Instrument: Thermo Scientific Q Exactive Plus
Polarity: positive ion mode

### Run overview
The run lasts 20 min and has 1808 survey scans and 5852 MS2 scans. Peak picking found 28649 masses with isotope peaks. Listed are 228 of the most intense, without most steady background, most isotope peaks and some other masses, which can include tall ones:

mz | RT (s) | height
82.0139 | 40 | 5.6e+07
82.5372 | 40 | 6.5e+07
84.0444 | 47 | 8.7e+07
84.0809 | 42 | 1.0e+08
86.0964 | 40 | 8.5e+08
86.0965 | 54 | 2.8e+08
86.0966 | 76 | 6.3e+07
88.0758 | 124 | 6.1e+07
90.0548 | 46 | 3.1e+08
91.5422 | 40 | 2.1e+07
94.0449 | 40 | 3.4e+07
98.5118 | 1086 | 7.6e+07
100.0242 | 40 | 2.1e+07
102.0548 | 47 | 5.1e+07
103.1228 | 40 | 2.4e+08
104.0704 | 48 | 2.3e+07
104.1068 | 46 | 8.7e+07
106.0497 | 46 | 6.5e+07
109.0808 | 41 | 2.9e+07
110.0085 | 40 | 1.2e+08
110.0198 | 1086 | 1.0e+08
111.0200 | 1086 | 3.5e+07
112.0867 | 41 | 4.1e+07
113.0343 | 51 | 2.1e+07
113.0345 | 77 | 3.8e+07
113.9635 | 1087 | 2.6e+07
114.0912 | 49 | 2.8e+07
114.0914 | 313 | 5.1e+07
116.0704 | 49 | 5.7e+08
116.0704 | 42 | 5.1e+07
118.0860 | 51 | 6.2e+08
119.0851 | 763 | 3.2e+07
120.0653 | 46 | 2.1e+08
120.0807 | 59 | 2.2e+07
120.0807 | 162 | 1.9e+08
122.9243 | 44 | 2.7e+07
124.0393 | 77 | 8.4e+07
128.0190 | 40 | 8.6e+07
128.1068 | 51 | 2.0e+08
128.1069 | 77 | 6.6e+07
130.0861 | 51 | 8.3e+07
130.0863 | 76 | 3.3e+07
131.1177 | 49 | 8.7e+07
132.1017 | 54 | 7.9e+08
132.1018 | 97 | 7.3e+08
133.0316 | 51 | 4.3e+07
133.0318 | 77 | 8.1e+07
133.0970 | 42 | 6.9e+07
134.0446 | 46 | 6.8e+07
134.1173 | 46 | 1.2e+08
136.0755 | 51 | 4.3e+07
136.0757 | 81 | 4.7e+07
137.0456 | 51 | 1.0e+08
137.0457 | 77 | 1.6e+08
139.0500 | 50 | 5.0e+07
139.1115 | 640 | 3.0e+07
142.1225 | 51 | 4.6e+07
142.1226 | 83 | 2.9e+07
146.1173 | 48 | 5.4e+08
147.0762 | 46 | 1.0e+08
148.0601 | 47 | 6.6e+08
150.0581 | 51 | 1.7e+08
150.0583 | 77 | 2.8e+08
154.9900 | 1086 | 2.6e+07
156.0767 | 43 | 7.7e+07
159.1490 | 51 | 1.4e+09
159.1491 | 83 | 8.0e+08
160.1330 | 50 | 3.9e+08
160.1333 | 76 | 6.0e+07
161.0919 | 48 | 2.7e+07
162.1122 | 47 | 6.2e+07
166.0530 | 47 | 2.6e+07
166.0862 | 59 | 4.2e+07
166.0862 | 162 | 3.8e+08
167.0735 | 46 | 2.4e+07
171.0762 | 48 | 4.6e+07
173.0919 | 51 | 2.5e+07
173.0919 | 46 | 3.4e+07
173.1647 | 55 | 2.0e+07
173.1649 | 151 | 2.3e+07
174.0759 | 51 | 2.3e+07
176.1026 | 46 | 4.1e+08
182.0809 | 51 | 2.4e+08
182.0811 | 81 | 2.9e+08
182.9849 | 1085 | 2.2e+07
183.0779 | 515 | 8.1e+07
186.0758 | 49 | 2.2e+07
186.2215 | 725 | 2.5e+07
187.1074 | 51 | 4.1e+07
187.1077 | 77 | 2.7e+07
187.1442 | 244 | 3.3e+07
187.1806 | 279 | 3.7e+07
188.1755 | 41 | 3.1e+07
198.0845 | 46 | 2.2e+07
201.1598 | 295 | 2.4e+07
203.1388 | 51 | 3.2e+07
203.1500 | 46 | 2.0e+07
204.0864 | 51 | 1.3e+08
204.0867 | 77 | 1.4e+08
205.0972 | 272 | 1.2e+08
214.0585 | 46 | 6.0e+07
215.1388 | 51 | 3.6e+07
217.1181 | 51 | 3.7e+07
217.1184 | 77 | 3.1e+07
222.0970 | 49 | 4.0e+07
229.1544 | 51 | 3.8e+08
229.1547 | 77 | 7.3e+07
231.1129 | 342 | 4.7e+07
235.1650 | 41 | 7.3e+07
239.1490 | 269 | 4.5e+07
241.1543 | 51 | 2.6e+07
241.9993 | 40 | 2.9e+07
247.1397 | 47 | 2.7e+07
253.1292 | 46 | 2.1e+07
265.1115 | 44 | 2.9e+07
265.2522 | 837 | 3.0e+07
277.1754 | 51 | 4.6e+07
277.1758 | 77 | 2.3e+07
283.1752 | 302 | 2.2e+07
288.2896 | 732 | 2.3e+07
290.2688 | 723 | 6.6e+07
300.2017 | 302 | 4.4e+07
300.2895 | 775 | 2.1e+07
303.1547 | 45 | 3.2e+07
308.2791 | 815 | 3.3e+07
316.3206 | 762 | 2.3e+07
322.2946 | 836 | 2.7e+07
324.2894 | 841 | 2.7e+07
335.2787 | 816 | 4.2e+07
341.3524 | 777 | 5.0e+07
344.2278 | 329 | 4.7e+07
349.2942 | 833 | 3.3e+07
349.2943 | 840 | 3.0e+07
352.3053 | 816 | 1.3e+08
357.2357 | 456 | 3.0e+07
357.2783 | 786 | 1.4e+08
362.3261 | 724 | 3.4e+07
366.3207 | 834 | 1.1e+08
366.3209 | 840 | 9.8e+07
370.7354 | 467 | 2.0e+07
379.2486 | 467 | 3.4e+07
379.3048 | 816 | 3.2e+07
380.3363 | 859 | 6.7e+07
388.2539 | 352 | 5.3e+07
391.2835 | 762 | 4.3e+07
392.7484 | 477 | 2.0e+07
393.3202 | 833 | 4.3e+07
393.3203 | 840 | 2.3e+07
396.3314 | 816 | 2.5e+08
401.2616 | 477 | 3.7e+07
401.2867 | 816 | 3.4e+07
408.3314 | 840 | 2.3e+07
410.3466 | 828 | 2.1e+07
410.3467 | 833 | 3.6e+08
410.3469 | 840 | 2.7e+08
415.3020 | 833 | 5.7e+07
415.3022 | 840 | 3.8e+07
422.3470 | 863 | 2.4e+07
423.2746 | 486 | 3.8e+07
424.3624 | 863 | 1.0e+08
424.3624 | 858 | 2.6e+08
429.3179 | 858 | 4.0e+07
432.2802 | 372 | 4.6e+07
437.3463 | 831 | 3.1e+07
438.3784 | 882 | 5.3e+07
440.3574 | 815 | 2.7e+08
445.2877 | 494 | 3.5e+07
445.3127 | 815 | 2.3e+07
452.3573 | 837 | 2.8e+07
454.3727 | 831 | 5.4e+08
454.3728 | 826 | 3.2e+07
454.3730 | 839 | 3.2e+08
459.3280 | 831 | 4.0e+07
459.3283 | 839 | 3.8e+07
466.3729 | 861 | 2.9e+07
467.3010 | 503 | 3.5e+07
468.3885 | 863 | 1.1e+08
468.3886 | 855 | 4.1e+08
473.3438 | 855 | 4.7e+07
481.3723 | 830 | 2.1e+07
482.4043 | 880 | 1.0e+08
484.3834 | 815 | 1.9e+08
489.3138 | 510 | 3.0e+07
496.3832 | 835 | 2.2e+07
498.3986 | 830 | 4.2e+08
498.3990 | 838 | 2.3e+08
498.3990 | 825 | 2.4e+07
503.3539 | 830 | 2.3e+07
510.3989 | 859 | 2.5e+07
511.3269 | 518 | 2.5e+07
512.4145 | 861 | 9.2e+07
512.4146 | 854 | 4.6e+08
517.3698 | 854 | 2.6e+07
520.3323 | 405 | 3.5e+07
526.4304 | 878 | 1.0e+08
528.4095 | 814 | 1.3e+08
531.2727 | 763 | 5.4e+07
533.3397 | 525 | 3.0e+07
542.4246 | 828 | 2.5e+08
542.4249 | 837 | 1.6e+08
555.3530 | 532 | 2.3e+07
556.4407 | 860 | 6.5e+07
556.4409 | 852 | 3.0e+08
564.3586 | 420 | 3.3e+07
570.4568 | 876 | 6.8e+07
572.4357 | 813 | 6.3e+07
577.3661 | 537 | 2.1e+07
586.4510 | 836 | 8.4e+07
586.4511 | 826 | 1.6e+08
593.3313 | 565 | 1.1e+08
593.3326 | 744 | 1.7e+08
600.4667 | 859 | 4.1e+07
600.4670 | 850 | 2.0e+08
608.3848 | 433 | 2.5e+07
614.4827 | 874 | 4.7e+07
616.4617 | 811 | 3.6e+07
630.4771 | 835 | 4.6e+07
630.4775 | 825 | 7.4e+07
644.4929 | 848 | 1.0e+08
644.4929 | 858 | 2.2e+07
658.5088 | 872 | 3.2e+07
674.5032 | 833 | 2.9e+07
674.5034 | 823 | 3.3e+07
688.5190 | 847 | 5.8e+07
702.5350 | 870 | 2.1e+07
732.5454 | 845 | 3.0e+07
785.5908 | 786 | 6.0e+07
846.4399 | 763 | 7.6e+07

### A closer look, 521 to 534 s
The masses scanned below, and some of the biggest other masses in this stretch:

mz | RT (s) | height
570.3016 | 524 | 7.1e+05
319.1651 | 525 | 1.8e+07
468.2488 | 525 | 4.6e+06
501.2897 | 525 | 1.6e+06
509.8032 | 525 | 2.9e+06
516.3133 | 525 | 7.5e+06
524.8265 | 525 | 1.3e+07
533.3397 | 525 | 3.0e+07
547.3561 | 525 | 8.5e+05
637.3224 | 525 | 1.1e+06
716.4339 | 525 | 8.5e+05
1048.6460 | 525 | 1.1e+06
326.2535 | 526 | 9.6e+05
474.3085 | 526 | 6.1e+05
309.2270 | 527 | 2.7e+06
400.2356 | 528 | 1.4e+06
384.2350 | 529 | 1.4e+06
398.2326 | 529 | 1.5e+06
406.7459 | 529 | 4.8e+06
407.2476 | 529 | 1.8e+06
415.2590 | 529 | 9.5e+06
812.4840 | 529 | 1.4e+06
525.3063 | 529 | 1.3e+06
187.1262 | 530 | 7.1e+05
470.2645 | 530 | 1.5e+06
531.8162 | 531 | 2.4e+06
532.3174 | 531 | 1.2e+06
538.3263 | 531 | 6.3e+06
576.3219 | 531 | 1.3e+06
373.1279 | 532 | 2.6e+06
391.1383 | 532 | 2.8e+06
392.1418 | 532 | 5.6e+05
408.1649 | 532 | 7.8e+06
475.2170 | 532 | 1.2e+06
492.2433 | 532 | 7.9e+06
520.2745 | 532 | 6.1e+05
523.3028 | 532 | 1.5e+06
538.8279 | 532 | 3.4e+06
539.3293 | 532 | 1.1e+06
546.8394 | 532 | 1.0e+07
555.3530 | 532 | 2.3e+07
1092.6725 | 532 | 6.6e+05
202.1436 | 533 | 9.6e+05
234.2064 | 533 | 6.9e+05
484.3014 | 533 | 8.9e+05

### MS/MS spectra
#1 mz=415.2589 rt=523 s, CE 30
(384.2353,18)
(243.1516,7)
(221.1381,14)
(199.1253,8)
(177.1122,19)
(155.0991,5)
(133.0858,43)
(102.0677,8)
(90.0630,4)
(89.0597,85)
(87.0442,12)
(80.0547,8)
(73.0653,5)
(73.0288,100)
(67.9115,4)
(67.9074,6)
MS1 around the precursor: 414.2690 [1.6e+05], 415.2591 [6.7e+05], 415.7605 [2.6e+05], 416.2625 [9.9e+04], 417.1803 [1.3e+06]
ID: Likely multiply charged ion. Another ion of the same compound would help confirm this.

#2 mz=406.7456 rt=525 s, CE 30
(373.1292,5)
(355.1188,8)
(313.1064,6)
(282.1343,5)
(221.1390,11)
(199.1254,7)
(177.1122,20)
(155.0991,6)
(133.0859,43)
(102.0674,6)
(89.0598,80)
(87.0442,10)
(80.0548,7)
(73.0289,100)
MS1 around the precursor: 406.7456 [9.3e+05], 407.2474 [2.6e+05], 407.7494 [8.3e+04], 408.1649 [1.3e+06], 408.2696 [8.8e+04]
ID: Likely multiply charged ion. Another ion of the same compound would help confirm this.

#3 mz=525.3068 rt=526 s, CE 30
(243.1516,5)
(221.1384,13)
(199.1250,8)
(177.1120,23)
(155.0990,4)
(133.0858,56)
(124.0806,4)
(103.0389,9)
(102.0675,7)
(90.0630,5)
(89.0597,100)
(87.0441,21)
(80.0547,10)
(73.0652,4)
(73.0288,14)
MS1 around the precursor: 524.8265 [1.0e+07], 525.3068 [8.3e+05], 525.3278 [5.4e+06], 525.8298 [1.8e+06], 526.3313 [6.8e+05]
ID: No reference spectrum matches. No confident formula. Fragments with one fitting formula: 133.0858 C6H13O3+, 103.0389 C4H7O3+, 89.0597 C4H9O2+, 87.0441 C4H7O2+, 73.0288 C3H5O2+. Possible markers: 133.0858 (polyethylene glycol unit), 89.0597 (polyethylene glycol unit). The spectrum may be mixed.

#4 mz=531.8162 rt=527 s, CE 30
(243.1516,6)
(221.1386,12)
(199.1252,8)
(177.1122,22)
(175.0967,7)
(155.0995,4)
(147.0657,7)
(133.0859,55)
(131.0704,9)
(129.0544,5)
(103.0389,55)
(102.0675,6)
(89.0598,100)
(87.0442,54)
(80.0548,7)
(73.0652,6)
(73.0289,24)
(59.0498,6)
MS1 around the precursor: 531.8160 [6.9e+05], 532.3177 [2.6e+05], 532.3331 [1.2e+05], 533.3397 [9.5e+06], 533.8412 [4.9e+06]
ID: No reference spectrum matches. No confident formula. Fragments with one fitting formula: 133.0859 C6H13O3+, 131.0704 C6H11O3+, 103.0389 C4H7O3+, 89.0598 C4H9O2+, 87.0442 C4H7O2+, 73.0652 C4H9O+, 73.0289 C3H5O2+, 59.0498 C3H7O+. Possible markers: 133.0859 (polyethylene glycol unit), 89.0598 (polyethylene glycol unit).

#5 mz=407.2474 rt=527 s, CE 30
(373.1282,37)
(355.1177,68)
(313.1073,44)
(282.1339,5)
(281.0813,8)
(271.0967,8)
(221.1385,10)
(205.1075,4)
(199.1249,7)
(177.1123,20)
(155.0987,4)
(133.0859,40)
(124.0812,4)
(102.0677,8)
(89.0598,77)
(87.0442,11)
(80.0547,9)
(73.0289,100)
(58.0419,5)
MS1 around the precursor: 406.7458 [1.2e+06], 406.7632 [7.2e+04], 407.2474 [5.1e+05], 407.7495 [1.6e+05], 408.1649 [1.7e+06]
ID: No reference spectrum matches. No confident formula. Fragments with one fitting formula: 133.0859 C6H13O3+, 89.0598 C4H9O2+, 87.0442 C4H7O2+, 73.0289 C3H5O2+. Possible markers: 133.0859 (polyethylene glycol unit), 89.0598 (polyethylene glycol unit). The spectrum may be mixed.

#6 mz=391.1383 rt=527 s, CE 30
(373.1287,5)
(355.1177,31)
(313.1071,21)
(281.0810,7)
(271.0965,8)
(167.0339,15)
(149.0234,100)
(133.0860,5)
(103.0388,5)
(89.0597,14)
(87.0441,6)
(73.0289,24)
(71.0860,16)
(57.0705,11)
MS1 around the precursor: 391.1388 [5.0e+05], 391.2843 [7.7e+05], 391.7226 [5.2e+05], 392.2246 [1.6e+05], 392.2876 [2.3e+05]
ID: Tentative composition C20H23O8+. The spectrum may be mixed.
Peak formulas, by exact mass: 373.1287: C20H21O7+ (H2O lost) | 355.1177: C20H19O6+ (2 H2O lost) | 313.1071: C18H17O5+ (C2H6O3 lost) | 281.0810: C17H13O4+ | 271.0965: C16H15O4+ (C4H8O4 lost) | 167.0339: C8H7O4+ | 149.0234: C8H5O3+ | 133.0860: C6H13O3+ | 103.0388: C4H7O3+ | 89.0597: C4H9O2+ | 87.0441: C4H7O2+ | 73.0289: C3H5O2+ | 71.0860: C5H11+ | 57.0705: C4H9+

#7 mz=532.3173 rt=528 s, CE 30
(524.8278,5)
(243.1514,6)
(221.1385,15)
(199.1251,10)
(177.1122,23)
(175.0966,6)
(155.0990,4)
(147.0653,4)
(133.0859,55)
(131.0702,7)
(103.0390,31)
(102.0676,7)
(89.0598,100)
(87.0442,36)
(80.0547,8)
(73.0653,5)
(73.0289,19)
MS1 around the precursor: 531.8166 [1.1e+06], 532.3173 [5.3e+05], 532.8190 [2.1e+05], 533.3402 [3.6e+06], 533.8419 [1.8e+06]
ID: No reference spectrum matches. No confident formula. Fragments with one fitting formula: 133.0859 C6H13O3+, 131.0702 C6H11O3+, 103.0390 C4H7O3+, 89.0598 C4H9O2+, 87.0442 C4H7O2+, 73.0289 C3H5O2+. Possible markers: 133.0859 (polyethylene glycol unit), 89.0598 (polyethylene glycol unit). The spectrum may be mixed.

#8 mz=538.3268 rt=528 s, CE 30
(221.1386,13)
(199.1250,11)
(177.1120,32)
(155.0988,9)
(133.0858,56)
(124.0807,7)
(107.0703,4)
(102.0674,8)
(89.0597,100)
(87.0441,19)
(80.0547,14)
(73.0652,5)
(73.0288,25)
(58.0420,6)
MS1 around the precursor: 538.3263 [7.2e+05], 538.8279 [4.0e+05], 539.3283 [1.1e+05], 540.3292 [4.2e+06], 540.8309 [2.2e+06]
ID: Likely multiply charged ion. Another ion of the same compound would help confirm this.

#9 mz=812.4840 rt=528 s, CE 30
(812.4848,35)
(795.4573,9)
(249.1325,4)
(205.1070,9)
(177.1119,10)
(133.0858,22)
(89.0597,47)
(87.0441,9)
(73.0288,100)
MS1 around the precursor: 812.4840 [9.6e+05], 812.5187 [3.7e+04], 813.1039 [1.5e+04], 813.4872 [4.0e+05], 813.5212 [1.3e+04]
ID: C35H74NO19+; most likely C35H70O19 as [M+NH4]+. No structure assigned.
Peak formulas, by exact mass: 812.4848: precursor | 795.4573: C35H71O19+ (NH3 lost) | 249.1325: C11H21O6+ | 205.1070: C9H17O5+ | 177.1119: C8H17O4+ | 133.0858: C6H13O3+ | 89.0597: C4H9O2+ | 87.0441: C4H7O2+ | 73.0288: C3H5O2+
Structure candidates for C35H70O19 [M+NH4]+, most likely first: 13% O=COCCOCCOCCOCCOCCOCCOCCOCCOCCOCCOCCOCCOCCOCCOCCOCCOCCO (in silico) | 9% COC(=O)COCCOCCOCCOCCOCCOCCOCCOCCOCCOCCOCCOCCOCCOCCOCCOCCO | 7% O=C(O)CCOCCOCCOCCOCCOCCOCCOCCOCCOCCOCCOCCOCCOCCOCCOCCOCCO | 71% other

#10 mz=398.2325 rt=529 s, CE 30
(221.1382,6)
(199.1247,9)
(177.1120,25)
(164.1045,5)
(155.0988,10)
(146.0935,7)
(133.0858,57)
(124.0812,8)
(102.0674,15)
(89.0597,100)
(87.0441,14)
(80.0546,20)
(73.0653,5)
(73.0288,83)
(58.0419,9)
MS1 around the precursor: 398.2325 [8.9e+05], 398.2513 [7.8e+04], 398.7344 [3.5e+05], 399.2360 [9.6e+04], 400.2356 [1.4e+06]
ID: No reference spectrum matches. No confident formula. Fragments with one fitting formula: 133.0858 C6H13O3+, 89.0597 C4H9O2+, 87.0441 C4H7O2+, 73.0288 C3H5O2+. Possible markers: 133.0858 (polyethylene glycol unit), 89.0597 (polyethylene glycol unit).

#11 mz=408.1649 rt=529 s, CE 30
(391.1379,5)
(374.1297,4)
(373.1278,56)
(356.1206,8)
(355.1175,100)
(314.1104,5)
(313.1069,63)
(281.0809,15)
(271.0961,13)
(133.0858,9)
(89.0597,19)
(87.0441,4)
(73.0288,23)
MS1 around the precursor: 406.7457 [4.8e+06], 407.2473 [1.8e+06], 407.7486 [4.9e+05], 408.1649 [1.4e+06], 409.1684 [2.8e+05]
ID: Appears at about the same time as scan 6, and together they fit one molecule, C20H22O8, as [M+H]+ there and [M+NH4]+ here. Tentatively COc1cc(CCC(=O)O)cc(-c2cc(CCC(=O)O)cc(OC)c2O)c1O (C20H22O8, [M+NH4]+). Likely class: Phenylpropanoic acids.
Peak formulas, by exact mass: 391.1379: C20H23O8+ (NH3 lost) | 373.1278: C20H21O7+ (H2O + NH3 lost) | 355.1175: C20H19O6+ (2 H2O + NH3 lost) | 313.1069: C18H17O5+ | 281.0809: C17H13O4+ | 271.0961: C16H15O4+ (C4H11NO4 lost) | 133.0858: C6H13O3+ | 89.0597: C4H9O2+ | 87.0441: C4H7O2+ | 73.0288: C3H5O2+
Structure candidates for C20H22O8 [M+NH4]+, most likely first: 61% COc1cc(CCC(=O)O)cc(-c2cc(CCC(=O)O)cc(OC)c2O)c1O | 39% other

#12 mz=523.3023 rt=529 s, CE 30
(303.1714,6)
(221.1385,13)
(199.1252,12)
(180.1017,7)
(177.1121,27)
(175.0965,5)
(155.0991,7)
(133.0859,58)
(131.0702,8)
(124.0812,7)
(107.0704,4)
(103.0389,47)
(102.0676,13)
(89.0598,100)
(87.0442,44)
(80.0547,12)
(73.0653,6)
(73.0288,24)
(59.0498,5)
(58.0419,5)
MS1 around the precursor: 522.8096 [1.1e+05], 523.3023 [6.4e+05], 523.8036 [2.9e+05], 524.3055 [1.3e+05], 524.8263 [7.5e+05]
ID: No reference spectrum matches. Ranked ion formulas (unconfirmed): C25H48O9P+ 0.63; C26H48ClO8+ 0.14. Top candidate: [M+H]+ of C25H47O9P. If C25H48O9P+: assigned product ions: 303.1714 C15H28O4P+, 221.1385 C10H21O5+, 177.1121 C8H17O4+, 175.0965 C8H15O4+, 133.0859 C6H13O3+, 131.0702 C6H11O3+, 107.0704 C4H11O3+, 103.0389 C4H7O3+, 89.0598 C4H9O2+, 87.0442 C4H7O2+, 73.0653 C4H9O+, 73.0288 C3H5O2+, 59.0498 C3H7O+.

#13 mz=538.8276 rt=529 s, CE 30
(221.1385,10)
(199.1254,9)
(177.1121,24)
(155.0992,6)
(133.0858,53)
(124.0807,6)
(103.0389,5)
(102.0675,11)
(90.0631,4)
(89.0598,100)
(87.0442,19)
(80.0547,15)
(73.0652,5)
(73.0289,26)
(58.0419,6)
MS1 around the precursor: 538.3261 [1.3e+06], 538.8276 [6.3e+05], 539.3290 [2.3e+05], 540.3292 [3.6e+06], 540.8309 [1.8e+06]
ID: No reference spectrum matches. No confident formula. Fragments with one fitting formula: 133.0858 C6H13O3+, 89.0598 C4H9O2+, 87.0442 C4H7O2+, 73.0652 C4H9O+, 73.0289 C3H5O2+. Possible markers: 133.0858 (polyethylene glycol unit), 89.0598 (polyethylene glycol unit). The spectrum may be mixed.

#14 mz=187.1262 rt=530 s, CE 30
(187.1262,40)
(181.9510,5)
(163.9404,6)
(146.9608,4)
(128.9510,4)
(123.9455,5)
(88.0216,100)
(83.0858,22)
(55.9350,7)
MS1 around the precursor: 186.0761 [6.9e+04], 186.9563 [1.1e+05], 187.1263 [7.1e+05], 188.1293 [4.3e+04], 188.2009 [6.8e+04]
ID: [M+H]+ of C9H18N2S; a weak lead is 3-cyclohexyl-1,1-dimethylthiourea, CN(C)C(=S)NC1CCCCC1 or something close to it.
Peak formulas, by exact mass: 187.1262: precursor | 88.0216: C3H6NS+ (C6H13N lost) | 83.0858: C6H11+ (C3H8N2S lost)
Structure candidates for C9H18N2S [M+H]+, most likely first: 47% 3-cyclohexyl-1,1-dimethylthiourea, CN(C)C(=S)NC1CCCCC1 | 53% other

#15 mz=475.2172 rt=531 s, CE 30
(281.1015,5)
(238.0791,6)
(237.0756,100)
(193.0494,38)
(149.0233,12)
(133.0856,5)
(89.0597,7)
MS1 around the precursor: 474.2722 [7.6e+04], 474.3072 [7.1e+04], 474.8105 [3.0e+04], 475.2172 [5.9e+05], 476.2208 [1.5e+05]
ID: C22H35O11+; most likely C22H34O11 as [M+H]+. No structure assigned.
Peak formulas, by exact mass: 281.1015: C14H17O6+ (C8H18O5 lost) | 237.0756: C12H13O5+ | 193.0494: C10H9O4+ | 149.0233: C8H5O3+ | 133.0856: C6H13O3+ | 89.0597: C4H9O2+
Structure candidates for C22H34O11 [M+H]+, most likely first: 9% O=C(OCCO)c1ccc(C(=O)OCCOCCOCCOCCOCCOCCO)cc1 (in silico) | 5% O=C(OCCOCCOCCO)c1ccc(C(=O)OCCOCCOCCOCCO)cc1 (in silico) | 86% other

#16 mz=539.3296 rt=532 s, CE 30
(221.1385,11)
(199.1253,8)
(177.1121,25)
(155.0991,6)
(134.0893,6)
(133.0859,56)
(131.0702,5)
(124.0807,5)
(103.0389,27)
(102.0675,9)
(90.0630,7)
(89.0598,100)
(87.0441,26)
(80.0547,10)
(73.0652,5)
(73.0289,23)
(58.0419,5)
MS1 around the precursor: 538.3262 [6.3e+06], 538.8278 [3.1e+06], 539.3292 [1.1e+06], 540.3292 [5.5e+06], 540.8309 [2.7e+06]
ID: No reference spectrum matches. No confident formula. Fragments with one fitting formula: 133.0859 C6H13O3+, 131.0702 C6H11O3+, 103.0389 C4H7O3+, 89.0598 C4H9O2+, 87.0441 C4H7O2+, 73.0289 C3H5O2+. Possible markers: 133.0859 (polyethylene glycol unit), 89.0598 (polyethylene glycol unit). The spectrum may be mixed.

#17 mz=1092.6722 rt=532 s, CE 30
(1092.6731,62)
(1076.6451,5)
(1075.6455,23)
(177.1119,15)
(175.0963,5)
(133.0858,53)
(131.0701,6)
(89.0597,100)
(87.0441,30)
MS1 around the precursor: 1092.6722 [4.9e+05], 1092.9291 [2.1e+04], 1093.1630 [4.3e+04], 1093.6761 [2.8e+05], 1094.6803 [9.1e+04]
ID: Tentatively OCCOCCOCCOCCOCCOCCOCCOCCOCCOCCOCCOCCOCCOCCOCCOCCOCCOCCOCCOCCOCCOCCOCCOCCO (C48H98O25, [M+NH4]+).
Peak formulas, by exact mass: 1092.6731: precursor | 1076.6451: C47H98NO25+ (CH4 lost) | 1075.6455: C48H99O25+ (NH3 lost) | 177.1119: C8H17O4+ | 175.0963: C8H15O4+ | 133.0858: C6H13O3+ | 131.0701: C6H11O3+ | 89.0597: C4H9O2+ | 87.0441: C4H7O2+
Structure candidates for C48H98O25 [M+NH4]+, most likely first: 70% OCCOCCOCCOCCOCCOCCOCCOCCOCCOCCOCCOCCOCCOCCOCCOCCOCCOCCOCCOCCOCCOCCOCCOCCO | 30% other

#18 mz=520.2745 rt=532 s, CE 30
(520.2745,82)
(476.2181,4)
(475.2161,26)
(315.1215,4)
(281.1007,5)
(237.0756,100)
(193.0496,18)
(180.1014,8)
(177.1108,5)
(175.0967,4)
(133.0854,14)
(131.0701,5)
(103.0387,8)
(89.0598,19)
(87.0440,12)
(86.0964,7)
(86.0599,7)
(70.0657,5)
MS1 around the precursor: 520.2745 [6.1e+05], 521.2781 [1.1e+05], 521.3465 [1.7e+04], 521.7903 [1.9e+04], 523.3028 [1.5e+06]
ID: Tentative composition C24H42NO11+.
Peak formulas, by exact mass: 520.2745: precursor | 475.2161: C22H35O11+ (C2H7N lost) | 237.0756: C12H13O5+ | 193.0496: C10H9O4+ | 180.1014: C10H14NO2+ | 175.0967: C8H15O4+ | 133.0854: C6H13O3+ | 131.0701: C6H11O3+ | 103.0387: C4H7O3+ | 89.0598: C4H9O2+ | 87.0440: C4H7O2+

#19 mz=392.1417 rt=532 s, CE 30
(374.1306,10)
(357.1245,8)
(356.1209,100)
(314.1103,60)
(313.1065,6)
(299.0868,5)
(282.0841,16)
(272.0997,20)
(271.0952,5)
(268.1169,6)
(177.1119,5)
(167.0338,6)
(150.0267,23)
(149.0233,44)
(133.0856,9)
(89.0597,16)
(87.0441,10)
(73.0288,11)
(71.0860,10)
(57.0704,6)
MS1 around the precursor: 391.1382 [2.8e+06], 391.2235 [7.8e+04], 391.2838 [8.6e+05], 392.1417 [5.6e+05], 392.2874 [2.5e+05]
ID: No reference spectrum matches. No confident formula. Neutral losses: 2 H2O to 356.1209. Fragments with one fitting formula: 133.0856 C6H13O3+, 89.0597 C4H9O2+, 87.0441 C4H7O2+, 73.0288 C3H5O2+, 71.0860 C5H11+, 57.0704 C4H9+. Possible markers: 89.0597 (polyethylene glycol unit).

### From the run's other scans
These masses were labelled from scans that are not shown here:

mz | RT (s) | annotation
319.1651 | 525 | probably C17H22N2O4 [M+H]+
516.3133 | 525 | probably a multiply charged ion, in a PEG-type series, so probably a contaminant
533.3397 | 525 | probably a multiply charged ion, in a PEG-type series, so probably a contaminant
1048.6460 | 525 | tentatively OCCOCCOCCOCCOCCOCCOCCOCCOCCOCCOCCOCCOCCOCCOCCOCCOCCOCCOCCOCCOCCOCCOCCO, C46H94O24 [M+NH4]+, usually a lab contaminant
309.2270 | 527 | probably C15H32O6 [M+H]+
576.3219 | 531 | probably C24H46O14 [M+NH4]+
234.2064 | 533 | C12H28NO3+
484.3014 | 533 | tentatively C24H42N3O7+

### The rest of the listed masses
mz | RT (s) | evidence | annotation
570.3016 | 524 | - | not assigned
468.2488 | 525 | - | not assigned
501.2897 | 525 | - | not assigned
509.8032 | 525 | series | likely an ethoxylated polymer, one of a series 44.026 Da apart in neutral mass
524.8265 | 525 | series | likely an ethoxylated polymer, one of a series 44.026 Da apart in neutral mass
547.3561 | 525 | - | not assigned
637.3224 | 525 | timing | probably [2M+H]+ of the molecule that gives 319.1651 (C17H22N2O4)
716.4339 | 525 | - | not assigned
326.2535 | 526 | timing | probably [M+NH4]+ of the molecule that gives 309.2270 (C15H32O6)
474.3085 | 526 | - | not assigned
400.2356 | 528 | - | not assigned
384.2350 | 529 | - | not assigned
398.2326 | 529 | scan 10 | not assigned
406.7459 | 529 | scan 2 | probably a multiply charged ion, in a PEG-type series, so probably a contaminant
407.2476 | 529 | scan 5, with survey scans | probably an isotope peak of 406.7459
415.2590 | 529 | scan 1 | probably a multiply charged ion, in a PEG-type series, so probably a contaminant
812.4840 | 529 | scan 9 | probably C35H70O19 [M+NH4]+
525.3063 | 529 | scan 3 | not assigned
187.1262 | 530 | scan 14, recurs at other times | tentatively 3-cyclohexyl-1,1-dimethylthiourea or an isomer, C9H18N2S [M+H]+ (perhaps background, or a peak's tail)
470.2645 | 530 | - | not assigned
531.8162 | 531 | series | likely an ethoxylated polymer, one of a series 44.026 Da apart in neutral mass
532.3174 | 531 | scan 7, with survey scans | probably an isotope peak of 531.8162
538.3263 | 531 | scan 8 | probably a multiply charged ion, in a PEG-type series, so probably a contaminant
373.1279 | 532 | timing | probably [M+H-H2O]+ of the molecule that gives 408.1649 (C20H22O8)
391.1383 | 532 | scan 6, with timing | probably [M+H]+ of the molecule that gives 408.1649 (C20H22O8)
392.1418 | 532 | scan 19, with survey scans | probably an isotope peak of 391.1383
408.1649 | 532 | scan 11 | tentatively COc1cc(CCC(=O)O)cc(-c2cc(CCC(=O)O)cc(OC)c2O)c1O, C20H22O8 [M+NH4]+
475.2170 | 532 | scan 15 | probably C22H34O11 [M+H]+
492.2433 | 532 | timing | probably [M+NH4]+ of the molecule that gives 475.2170 (C22H34O11)
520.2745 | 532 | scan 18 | tentatively C24H42NO11+
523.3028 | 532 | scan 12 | not assigned
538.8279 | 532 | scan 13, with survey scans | probably an isotope peak of 538.3263
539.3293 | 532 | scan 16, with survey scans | probably an isotope peak of 538.3263
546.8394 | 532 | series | likely an ethoxylated polymer, one of a series 44.026 Da apart in neutral mass
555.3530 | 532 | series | likely an ethoxylated polymer, one of a series 44.026 Da apart in neutral mass
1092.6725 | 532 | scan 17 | tentatively OCCOCCOCCOCCOCCOCCOCCOCCOCCOCCOCCOCCOCCOCCOCCOCCOCCOCCOCCOCCOCCOCCOCCOCCO, C48H98O25 [M+NH4]+, usually a lab contaminant
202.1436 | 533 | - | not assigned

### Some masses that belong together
- At 525 s, 2 masses probably come from one molecule, C17H22N2O4: 319.1651 [M+H]+ and 637.3224 [2M+H]+.
- At 527 s, 2 masses probably come from one molecule, C15H32O6: 309.2270 [M+H]+ and 326.2535 [M+NH4]+.
- At 532 s, 3 masses probably come from one molecule, tentatively COc1cc(CCC(=O)O)cc(-c2cc(CCC(=O)O)cc(OC)c2O)c1O (C20H22O8): 408.1649 [M+NH4]+, 391.1383 [M+H]+ and 373.1279 [M+H-H2O]+.
- At 532 s, 2 masses probably come from one molecule, C22H34O11: 475.2170 [M+H]+ and 492.2433 [M+NH4]+.